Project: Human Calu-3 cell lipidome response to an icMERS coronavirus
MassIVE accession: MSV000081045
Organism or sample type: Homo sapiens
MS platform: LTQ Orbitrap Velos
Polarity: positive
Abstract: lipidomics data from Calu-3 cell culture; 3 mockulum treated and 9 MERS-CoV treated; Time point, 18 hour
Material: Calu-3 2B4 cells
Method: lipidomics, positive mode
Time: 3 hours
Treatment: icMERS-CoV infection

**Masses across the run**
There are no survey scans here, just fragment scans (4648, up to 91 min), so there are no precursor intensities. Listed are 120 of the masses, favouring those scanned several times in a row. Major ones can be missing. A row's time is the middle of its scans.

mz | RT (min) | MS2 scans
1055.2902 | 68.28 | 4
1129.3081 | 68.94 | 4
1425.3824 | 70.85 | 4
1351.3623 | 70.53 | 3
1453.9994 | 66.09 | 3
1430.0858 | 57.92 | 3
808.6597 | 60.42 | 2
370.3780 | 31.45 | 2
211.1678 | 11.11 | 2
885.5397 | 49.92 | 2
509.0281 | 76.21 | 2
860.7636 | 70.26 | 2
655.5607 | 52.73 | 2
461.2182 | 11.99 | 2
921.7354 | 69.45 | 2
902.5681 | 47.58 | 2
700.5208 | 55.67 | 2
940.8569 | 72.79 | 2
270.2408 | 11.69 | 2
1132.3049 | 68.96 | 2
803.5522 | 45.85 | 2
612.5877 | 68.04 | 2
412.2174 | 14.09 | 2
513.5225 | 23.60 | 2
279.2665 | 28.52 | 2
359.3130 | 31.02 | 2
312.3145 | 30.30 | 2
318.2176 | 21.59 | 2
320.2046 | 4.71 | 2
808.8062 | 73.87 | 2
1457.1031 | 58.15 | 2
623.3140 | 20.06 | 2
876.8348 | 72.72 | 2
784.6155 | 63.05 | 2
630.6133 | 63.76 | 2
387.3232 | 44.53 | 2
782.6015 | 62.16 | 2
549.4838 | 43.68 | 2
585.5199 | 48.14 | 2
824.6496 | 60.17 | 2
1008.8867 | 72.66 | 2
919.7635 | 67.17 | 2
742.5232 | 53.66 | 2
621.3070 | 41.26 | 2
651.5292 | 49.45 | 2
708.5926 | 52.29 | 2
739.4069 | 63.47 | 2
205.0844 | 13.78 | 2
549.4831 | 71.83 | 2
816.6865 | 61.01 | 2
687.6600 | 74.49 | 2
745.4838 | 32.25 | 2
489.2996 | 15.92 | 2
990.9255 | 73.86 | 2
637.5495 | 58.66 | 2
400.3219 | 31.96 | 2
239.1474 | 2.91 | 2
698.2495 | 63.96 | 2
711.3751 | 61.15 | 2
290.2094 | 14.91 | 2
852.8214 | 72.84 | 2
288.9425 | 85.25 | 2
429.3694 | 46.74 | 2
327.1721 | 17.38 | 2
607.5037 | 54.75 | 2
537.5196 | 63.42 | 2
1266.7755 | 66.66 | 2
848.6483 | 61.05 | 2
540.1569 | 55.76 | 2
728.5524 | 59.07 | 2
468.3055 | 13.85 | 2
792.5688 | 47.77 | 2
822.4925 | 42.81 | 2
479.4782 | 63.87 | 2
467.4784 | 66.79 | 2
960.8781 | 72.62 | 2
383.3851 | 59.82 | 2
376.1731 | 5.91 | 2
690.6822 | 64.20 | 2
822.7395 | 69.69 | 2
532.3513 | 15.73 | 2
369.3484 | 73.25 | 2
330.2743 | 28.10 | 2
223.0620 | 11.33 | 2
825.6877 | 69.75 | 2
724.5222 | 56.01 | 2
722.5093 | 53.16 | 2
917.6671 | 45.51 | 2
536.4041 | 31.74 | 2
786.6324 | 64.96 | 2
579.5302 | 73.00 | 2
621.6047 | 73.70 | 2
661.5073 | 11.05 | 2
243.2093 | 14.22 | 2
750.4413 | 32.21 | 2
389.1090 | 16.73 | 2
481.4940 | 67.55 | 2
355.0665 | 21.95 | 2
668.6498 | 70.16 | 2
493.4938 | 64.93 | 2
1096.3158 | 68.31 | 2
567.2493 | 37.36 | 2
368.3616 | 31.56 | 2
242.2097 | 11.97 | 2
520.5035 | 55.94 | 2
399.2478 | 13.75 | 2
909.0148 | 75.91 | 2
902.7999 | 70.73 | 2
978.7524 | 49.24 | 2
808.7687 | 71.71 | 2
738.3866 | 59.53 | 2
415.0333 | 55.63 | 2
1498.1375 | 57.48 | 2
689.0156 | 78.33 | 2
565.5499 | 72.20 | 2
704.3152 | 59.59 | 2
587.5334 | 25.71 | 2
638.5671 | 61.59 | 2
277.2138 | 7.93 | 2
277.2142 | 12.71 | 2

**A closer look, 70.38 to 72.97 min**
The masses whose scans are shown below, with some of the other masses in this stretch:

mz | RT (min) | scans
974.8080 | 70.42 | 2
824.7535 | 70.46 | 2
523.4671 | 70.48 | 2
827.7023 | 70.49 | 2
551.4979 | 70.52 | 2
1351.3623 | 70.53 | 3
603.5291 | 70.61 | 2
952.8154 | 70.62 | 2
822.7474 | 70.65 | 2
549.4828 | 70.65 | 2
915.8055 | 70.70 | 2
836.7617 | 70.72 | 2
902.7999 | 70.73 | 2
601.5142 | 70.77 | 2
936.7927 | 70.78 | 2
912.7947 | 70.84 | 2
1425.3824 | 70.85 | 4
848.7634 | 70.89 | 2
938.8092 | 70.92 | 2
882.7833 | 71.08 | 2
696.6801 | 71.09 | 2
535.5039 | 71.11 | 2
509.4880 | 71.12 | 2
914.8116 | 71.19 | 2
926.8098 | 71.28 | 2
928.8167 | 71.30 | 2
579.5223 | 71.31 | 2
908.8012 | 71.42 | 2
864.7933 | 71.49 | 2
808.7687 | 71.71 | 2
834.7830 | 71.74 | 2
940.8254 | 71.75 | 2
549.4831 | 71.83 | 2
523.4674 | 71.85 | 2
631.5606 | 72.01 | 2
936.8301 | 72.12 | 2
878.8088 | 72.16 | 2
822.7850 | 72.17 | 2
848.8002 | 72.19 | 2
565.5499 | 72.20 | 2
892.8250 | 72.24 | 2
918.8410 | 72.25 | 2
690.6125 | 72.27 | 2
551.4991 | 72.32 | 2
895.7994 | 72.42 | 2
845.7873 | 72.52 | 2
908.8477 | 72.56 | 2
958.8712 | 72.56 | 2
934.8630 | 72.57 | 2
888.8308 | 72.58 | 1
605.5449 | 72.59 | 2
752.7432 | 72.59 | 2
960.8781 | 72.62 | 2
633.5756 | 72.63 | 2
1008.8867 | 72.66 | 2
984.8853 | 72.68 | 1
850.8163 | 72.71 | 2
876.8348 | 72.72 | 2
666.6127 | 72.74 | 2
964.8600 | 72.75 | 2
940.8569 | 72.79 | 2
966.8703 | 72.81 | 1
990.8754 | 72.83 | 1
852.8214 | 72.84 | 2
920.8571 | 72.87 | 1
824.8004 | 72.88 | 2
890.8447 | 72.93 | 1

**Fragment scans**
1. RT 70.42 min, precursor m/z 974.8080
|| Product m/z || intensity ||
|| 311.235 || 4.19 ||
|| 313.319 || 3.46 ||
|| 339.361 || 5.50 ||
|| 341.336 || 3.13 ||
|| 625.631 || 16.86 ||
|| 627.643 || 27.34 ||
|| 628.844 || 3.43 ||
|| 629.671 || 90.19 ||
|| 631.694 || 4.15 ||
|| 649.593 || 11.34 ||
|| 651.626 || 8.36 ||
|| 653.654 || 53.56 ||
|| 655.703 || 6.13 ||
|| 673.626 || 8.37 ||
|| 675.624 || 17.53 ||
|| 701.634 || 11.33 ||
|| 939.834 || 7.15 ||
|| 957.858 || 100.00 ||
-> Ion formula probably C63H108NO6+.

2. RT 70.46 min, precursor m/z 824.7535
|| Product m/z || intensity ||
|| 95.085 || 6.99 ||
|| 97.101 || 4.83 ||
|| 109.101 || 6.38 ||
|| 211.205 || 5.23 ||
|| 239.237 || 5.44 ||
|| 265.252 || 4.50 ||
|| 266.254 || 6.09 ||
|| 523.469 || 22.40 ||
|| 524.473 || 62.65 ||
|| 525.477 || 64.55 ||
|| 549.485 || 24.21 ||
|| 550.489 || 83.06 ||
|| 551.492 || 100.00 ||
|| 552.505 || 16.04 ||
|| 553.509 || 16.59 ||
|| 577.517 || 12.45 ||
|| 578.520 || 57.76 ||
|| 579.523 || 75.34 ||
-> By mass alone: 109.101 C8H13+, 95.085 C7H11+.

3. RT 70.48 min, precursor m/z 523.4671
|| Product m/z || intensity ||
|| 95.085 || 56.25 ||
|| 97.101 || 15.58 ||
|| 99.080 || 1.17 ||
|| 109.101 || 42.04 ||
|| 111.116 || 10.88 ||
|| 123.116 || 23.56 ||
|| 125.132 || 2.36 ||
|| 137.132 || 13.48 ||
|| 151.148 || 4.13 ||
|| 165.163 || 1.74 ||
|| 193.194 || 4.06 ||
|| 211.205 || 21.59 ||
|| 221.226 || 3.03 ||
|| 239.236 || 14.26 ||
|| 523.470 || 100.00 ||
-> Ion formula probably C33H63O4+.
Peaks:
95.085 = C7H11+
97.101 = C7H13+
109.101 = C8H13+
111.116 = C8H15+
123.116 = C9H15+
125.132 = C9H17+
137.132 = C10H17+
151.148 = C11H19+
193.194 = C14H25+
211.205 = C14H27O+
221.226 = C16H29+
239.236 = C16H31O+
523.470 = C33H63O4+ precursor

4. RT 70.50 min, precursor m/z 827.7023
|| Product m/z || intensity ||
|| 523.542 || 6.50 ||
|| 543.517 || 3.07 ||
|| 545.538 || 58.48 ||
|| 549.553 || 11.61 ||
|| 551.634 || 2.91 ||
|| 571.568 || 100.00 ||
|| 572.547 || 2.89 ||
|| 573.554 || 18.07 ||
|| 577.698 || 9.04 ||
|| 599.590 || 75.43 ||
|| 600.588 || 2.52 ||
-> The ion is C51H96NaO6+. This scan alone may not settle the call.

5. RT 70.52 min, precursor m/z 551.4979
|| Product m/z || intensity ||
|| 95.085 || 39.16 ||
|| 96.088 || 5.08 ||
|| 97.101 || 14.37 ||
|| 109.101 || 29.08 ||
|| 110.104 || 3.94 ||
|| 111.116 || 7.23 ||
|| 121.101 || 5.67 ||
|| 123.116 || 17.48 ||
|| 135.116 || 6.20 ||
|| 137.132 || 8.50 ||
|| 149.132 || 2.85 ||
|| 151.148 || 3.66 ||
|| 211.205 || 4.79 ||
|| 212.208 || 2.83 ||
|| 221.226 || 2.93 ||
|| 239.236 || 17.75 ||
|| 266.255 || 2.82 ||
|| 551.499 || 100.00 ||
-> Ion formula probably C35H67O4+. This scan alone may not settle the call. Confidence 0.59.
Peaks:
95.085 = C7H11+
97.101 = C7H13+
109.101 = C8H13+
111.116 = C8H15+
121.101 = C9H13+
123.116 = C9H15+
135.116 = C10H15+
137.132 = C10H17+
149.132 = C11H17+
151.148 = C11H19+
211.205 = C14H27O+
221.226 = C16H29+
239.236 = C16H31O+
551.499 = C35H67O4+ precursor

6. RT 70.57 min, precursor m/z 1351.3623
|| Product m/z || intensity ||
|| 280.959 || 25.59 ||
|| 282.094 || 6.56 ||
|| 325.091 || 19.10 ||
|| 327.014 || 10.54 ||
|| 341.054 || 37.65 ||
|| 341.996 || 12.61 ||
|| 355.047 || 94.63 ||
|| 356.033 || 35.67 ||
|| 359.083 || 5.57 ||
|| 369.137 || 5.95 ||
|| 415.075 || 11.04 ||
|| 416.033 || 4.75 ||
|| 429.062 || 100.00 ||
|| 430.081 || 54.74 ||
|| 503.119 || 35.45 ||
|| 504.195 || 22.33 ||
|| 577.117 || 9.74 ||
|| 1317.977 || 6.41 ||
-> Likely siloxane background ion. This scan alone may not settle the call. Confidence 0.93.

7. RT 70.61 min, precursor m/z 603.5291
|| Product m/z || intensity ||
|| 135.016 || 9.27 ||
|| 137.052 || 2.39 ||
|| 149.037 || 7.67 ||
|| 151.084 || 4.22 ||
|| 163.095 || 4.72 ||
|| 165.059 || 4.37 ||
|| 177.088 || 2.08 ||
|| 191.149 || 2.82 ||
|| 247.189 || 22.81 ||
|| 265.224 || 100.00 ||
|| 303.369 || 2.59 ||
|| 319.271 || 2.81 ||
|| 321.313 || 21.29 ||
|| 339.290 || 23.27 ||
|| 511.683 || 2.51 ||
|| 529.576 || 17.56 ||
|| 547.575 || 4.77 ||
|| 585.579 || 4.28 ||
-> Ion formula probably C39H71O4+.

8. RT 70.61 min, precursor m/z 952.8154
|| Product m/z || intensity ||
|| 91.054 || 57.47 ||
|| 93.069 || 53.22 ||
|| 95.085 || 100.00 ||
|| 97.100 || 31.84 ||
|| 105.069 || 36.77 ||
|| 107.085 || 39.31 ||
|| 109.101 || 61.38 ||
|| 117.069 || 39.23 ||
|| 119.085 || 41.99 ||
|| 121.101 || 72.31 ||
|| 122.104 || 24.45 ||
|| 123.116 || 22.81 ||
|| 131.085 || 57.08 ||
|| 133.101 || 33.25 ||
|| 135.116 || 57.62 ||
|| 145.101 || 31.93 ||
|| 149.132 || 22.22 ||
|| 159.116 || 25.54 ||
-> Ion formula probably C61H108NO6+.

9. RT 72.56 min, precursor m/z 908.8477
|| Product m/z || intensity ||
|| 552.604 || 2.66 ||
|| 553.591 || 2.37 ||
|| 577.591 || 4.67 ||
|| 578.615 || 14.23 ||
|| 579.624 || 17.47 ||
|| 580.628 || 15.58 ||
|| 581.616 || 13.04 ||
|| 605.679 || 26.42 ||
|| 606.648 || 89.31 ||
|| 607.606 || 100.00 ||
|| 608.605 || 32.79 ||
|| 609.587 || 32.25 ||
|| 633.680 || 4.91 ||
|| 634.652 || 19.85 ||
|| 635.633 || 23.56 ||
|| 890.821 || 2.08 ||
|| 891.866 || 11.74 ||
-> Ion formula probably C57H112NO6+. The selected precursor is its M+2 isotope peak.

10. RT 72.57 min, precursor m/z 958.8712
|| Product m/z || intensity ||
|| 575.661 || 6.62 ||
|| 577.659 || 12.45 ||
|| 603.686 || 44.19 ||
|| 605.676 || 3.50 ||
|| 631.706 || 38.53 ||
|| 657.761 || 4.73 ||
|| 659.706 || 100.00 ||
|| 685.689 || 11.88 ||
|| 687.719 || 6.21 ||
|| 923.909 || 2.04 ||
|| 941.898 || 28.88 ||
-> Ion formula probably C61H116NO6+. This scan alone may not settle the call.

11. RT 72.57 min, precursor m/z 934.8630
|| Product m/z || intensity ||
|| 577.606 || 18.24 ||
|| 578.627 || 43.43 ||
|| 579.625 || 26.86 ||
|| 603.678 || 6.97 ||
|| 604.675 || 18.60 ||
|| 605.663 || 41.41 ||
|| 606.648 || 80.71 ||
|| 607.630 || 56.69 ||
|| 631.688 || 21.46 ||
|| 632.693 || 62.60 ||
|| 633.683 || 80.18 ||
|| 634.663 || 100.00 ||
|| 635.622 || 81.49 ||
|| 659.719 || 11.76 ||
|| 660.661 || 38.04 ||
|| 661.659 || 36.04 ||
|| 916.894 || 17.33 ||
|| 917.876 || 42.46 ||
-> The ion is C59H114NO6+. The selected precursor is its M+2 isotope peak.

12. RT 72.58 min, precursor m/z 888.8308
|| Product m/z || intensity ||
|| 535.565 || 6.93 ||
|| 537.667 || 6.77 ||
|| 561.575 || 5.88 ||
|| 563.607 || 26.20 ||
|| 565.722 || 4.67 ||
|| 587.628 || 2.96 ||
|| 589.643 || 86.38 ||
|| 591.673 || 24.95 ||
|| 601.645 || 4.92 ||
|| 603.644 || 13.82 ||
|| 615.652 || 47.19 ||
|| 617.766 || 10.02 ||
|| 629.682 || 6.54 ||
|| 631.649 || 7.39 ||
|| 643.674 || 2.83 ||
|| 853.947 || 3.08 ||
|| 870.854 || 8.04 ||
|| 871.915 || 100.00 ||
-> Ion formula probably C57H110NO5+. This scan alone may not settle the call. Some main peaks are unassigned, so the spectrum may be mixed.

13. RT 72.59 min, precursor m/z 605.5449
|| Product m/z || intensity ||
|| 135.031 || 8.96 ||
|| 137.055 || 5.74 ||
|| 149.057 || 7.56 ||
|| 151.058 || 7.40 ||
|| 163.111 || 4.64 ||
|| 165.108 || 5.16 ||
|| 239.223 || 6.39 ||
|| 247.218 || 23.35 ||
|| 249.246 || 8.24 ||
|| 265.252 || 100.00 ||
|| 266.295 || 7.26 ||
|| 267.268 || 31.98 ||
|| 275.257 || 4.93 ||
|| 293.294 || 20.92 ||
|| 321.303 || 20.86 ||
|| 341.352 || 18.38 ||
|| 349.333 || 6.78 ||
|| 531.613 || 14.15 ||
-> Ion formula probably C39H73O4+. Confidence 0.57.
Peaks:
163.111 = C11H15O+
265.252 = C18H33O+
267.268 = C18H35O+
275.257 = C16H35O3+

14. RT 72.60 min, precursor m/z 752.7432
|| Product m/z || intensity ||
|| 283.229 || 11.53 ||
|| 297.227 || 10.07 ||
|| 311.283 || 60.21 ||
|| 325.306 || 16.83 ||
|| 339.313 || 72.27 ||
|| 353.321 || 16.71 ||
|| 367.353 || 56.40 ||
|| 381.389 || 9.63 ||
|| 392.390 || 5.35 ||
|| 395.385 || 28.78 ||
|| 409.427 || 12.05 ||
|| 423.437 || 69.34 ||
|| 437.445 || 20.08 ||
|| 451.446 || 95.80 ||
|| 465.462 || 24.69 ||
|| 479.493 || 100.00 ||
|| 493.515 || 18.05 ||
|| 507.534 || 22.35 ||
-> Ion formula probably C48H98NO4+. This scan alone may not settle the call.

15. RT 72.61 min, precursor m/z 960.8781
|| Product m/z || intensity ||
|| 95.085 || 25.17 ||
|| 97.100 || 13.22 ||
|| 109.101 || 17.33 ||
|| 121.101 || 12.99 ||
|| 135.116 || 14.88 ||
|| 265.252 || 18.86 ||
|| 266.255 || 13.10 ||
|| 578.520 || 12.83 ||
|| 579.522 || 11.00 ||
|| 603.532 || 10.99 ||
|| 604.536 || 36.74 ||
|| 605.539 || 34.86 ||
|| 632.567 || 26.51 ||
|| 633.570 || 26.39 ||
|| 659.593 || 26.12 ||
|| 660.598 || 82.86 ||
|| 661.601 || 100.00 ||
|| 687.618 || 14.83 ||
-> The ion is C61H116NO6+. The selected precursor is its M+2 isotope peak.

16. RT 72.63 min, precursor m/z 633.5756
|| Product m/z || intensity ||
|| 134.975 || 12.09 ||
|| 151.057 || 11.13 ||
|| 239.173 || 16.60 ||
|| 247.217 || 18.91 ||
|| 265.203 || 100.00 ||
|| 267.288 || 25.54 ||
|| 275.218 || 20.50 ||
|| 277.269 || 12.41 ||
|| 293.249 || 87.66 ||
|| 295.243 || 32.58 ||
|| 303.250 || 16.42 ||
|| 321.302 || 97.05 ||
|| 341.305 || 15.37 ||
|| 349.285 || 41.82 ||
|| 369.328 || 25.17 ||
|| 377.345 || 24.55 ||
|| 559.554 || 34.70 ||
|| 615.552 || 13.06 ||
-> Ion formula probably C41H77O4+. This scan alone may not settle the call.

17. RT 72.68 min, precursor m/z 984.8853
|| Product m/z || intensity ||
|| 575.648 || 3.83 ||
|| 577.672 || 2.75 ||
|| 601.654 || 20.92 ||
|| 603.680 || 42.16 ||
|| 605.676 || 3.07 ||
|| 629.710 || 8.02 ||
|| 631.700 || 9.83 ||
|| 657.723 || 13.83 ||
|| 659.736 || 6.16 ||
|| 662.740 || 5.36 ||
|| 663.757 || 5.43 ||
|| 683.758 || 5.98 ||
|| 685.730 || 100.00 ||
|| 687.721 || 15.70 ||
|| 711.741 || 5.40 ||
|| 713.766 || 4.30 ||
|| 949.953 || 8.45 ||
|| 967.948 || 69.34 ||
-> The ion is C63H118NO6+. This scan alone may not settle the call.

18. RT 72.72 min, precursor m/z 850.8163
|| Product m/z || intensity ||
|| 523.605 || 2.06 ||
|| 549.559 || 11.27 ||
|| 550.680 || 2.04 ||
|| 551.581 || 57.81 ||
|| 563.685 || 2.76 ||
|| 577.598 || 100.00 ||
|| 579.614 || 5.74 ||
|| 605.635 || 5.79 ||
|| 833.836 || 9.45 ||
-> Ion formula probably C54H108NO5+. This scan alone may not settle the call.

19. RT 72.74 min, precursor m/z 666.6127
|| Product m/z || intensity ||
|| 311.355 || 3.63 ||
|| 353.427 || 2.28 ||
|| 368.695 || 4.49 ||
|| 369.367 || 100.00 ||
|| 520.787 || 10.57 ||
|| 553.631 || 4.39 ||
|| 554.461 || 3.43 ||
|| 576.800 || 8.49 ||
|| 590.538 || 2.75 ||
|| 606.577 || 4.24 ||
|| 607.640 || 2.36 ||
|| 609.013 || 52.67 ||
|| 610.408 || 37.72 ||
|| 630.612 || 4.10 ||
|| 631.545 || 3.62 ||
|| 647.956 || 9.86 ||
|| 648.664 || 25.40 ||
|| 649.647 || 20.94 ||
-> Ion formula probably C45H80NO2+. This scan alone may not settle the call.

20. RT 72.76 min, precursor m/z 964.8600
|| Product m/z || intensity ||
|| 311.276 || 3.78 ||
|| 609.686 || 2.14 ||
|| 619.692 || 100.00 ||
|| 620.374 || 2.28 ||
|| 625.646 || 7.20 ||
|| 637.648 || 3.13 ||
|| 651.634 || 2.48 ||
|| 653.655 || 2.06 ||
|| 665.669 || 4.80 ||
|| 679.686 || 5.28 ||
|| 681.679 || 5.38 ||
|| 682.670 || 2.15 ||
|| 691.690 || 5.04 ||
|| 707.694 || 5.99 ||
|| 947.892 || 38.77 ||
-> Ion formula probably C63H114NO5+. This scan alone may not settle the call.

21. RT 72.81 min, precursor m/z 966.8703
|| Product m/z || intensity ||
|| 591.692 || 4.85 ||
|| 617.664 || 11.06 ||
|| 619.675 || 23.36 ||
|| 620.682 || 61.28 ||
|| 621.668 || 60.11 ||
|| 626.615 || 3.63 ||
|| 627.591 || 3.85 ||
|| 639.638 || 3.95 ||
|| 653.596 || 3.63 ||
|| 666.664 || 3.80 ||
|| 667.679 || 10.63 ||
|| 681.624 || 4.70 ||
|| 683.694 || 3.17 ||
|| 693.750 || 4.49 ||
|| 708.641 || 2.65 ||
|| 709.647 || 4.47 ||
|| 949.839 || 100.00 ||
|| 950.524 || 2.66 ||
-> Ion formula probably C63H114NO5+. The selected precursor is its M+2 isotope peak. Confidence 0.59.

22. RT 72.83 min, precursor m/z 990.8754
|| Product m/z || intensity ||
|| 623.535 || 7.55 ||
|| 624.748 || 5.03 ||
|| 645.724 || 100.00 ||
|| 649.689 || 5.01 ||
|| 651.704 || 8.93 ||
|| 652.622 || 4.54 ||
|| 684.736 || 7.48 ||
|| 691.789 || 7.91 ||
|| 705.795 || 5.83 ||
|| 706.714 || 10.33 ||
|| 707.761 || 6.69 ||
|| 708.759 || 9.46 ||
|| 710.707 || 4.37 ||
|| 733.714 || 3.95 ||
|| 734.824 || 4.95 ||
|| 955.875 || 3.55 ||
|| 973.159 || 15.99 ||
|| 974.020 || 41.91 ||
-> Ion formula probably C65H116NO5+.
Peaks:
623.535 = C42H71O3+
645.724 = C46H93+
652.622 = C41H82NO4+
684.736 = C48H94N+
707.761 = C48H99O2+
708.759 = C47H98NO2+

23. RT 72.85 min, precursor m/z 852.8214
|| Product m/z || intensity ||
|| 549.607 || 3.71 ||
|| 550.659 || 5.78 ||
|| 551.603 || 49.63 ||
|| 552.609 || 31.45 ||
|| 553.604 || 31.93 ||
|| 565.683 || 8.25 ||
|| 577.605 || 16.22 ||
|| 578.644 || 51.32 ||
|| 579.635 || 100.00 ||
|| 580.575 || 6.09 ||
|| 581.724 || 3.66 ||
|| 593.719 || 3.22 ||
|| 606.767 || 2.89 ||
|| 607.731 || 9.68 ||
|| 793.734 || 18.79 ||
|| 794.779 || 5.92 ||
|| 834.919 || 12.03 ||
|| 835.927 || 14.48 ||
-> Ion formula probably C54H108NO5+. The selected precursor is its M+2 isotope peak.

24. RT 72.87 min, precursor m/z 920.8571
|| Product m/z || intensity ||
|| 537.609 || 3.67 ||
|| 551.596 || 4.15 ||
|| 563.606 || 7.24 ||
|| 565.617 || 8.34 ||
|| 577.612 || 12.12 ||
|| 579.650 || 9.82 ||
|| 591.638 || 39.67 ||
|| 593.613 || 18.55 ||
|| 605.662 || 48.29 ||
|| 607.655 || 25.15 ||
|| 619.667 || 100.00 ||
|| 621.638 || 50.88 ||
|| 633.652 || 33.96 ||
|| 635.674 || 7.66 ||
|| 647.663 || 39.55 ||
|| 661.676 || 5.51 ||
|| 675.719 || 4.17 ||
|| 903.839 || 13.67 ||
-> Ion formula probably C58H114NO6+. This scan alone may not settle the call.

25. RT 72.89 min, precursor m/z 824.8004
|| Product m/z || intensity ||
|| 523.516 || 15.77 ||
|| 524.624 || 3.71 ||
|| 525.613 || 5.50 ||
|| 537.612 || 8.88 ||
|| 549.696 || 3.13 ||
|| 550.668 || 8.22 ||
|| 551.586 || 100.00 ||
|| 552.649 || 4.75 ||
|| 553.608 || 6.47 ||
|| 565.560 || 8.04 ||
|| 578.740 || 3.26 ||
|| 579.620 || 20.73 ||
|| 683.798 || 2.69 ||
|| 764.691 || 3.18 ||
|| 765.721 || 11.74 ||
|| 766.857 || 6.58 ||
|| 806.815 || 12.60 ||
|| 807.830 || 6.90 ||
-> Ion formula probably C52H106NO5+. This scan alone may not settle the call.

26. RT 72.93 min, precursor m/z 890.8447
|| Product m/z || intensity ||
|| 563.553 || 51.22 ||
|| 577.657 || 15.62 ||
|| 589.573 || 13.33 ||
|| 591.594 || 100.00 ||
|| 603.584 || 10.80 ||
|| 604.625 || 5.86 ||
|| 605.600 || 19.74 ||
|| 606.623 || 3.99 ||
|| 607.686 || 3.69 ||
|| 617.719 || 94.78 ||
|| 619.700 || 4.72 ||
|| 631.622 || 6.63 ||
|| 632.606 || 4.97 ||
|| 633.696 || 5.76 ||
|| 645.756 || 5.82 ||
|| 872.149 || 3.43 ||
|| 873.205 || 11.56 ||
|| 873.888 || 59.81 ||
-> Ion formula probably C57H112NO5+. This scan alone may not settle the call.

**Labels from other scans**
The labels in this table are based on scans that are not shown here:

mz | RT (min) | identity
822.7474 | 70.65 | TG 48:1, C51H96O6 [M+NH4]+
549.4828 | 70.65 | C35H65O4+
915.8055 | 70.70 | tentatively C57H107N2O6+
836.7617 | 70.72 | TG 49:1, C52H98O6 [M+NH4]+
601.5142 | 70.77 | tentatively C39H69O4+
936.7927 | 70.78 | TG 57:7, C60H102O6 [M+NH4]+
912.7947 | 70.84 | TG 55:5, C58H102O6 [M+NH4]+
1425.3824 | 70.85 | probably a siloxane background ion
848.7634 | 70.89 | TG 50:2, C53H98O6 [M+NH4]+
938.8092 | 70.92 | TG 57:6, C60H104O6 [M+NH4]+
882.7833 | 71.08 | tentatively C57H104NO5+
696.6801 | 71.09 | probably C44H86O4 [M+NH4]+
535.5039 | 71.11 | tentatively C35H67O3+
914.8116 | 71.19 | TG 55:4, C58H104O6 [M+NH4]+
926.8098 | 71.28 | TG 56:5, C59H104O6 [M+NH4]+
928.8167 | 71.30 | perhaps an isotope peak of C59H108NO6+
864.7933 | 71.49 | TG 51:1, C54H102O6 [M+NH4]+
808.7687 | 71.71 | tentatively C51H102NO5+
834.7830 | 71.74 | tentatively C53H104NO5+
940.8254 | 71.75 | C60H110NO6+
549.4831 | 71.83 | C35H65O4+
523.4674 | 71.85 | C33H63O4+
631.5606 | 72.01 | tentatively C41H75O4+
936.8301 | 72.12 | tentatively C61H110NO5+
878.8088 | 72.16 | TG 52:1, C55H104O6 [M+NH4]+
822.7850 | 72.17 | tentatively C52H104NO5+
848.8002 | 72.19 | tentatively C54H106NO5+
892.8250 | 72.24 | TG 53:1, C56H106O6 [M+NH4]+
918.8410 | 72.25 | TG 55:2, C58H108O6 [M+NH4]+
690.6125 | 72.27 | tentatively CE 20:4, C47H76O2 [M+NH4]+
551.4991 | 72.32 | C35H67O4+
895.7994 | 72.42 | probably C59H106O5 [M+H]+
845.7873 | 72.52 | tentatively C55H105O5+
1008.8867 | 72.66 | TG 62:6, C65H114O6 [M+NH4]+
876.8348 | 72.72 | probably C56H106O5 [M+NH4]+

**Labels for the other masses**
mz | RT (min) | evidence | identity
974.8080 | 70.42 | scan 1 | tentatively C63H108NO6+
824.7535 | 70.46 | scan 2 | no label
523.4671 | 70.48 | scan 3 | tentatively C33H63O4+
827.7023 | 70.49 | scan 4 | probably C51H96NaO6+
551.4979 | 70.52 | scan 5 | tentatively C35H67O4+
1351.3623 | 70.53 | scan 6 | probably a siloxane background ion
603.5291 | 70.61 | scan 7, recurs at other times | tentatively C39H71O4+ (perhaps background, or a peak's tail)
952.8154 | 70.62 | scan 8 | perhaps an isotope peak of C61H108NO6+
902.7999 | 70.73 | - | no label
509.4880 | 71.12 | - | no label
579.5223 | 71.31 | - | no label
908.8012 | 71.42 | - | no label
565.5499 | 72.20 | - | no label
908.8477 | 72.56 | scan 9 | perhaps an isotope peak of C57H112NO6+
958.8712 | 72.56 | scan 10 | tentatively C61H116NO6+
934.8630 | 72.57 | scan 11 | perhaps an isotope peak of C59H114NO6+
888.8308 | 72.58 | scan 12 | tentatively C57H110NO5+ (the spectrum may be mixed)
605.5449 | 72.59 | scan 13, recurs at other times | tentatively C39H73O4+ (perhaps background, or a peak's tail)
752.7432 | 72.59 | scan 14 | tentatively C48H98NO4+
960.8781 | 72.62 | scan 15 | perhaps an isotope peak of C61H116NO6+
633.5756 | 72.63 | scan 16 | tentatively C41H77O4+
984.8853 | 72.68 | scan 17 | probably C63H118NO6+
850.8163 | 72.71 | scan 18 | tentatively C54H108NO5+
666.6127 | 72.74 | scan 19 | tentatively C45H80NO2+
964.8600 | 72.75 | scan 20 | tentatively C63H114NO5+
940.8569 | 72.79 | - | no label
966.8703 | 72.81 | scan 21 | perhaps an isotope peak of C63H114NO5+
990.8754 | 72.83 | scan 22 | tentatively C65H116NO5+
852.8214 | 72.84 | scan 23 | perhaps an isotope peak of C54H108NO5+
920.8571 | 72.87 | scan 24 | tentatively C58H114NO6+
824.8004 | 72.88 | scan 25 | tentatively C52H106NO5+
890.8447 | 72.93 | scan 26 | tentatively C57H112NO5+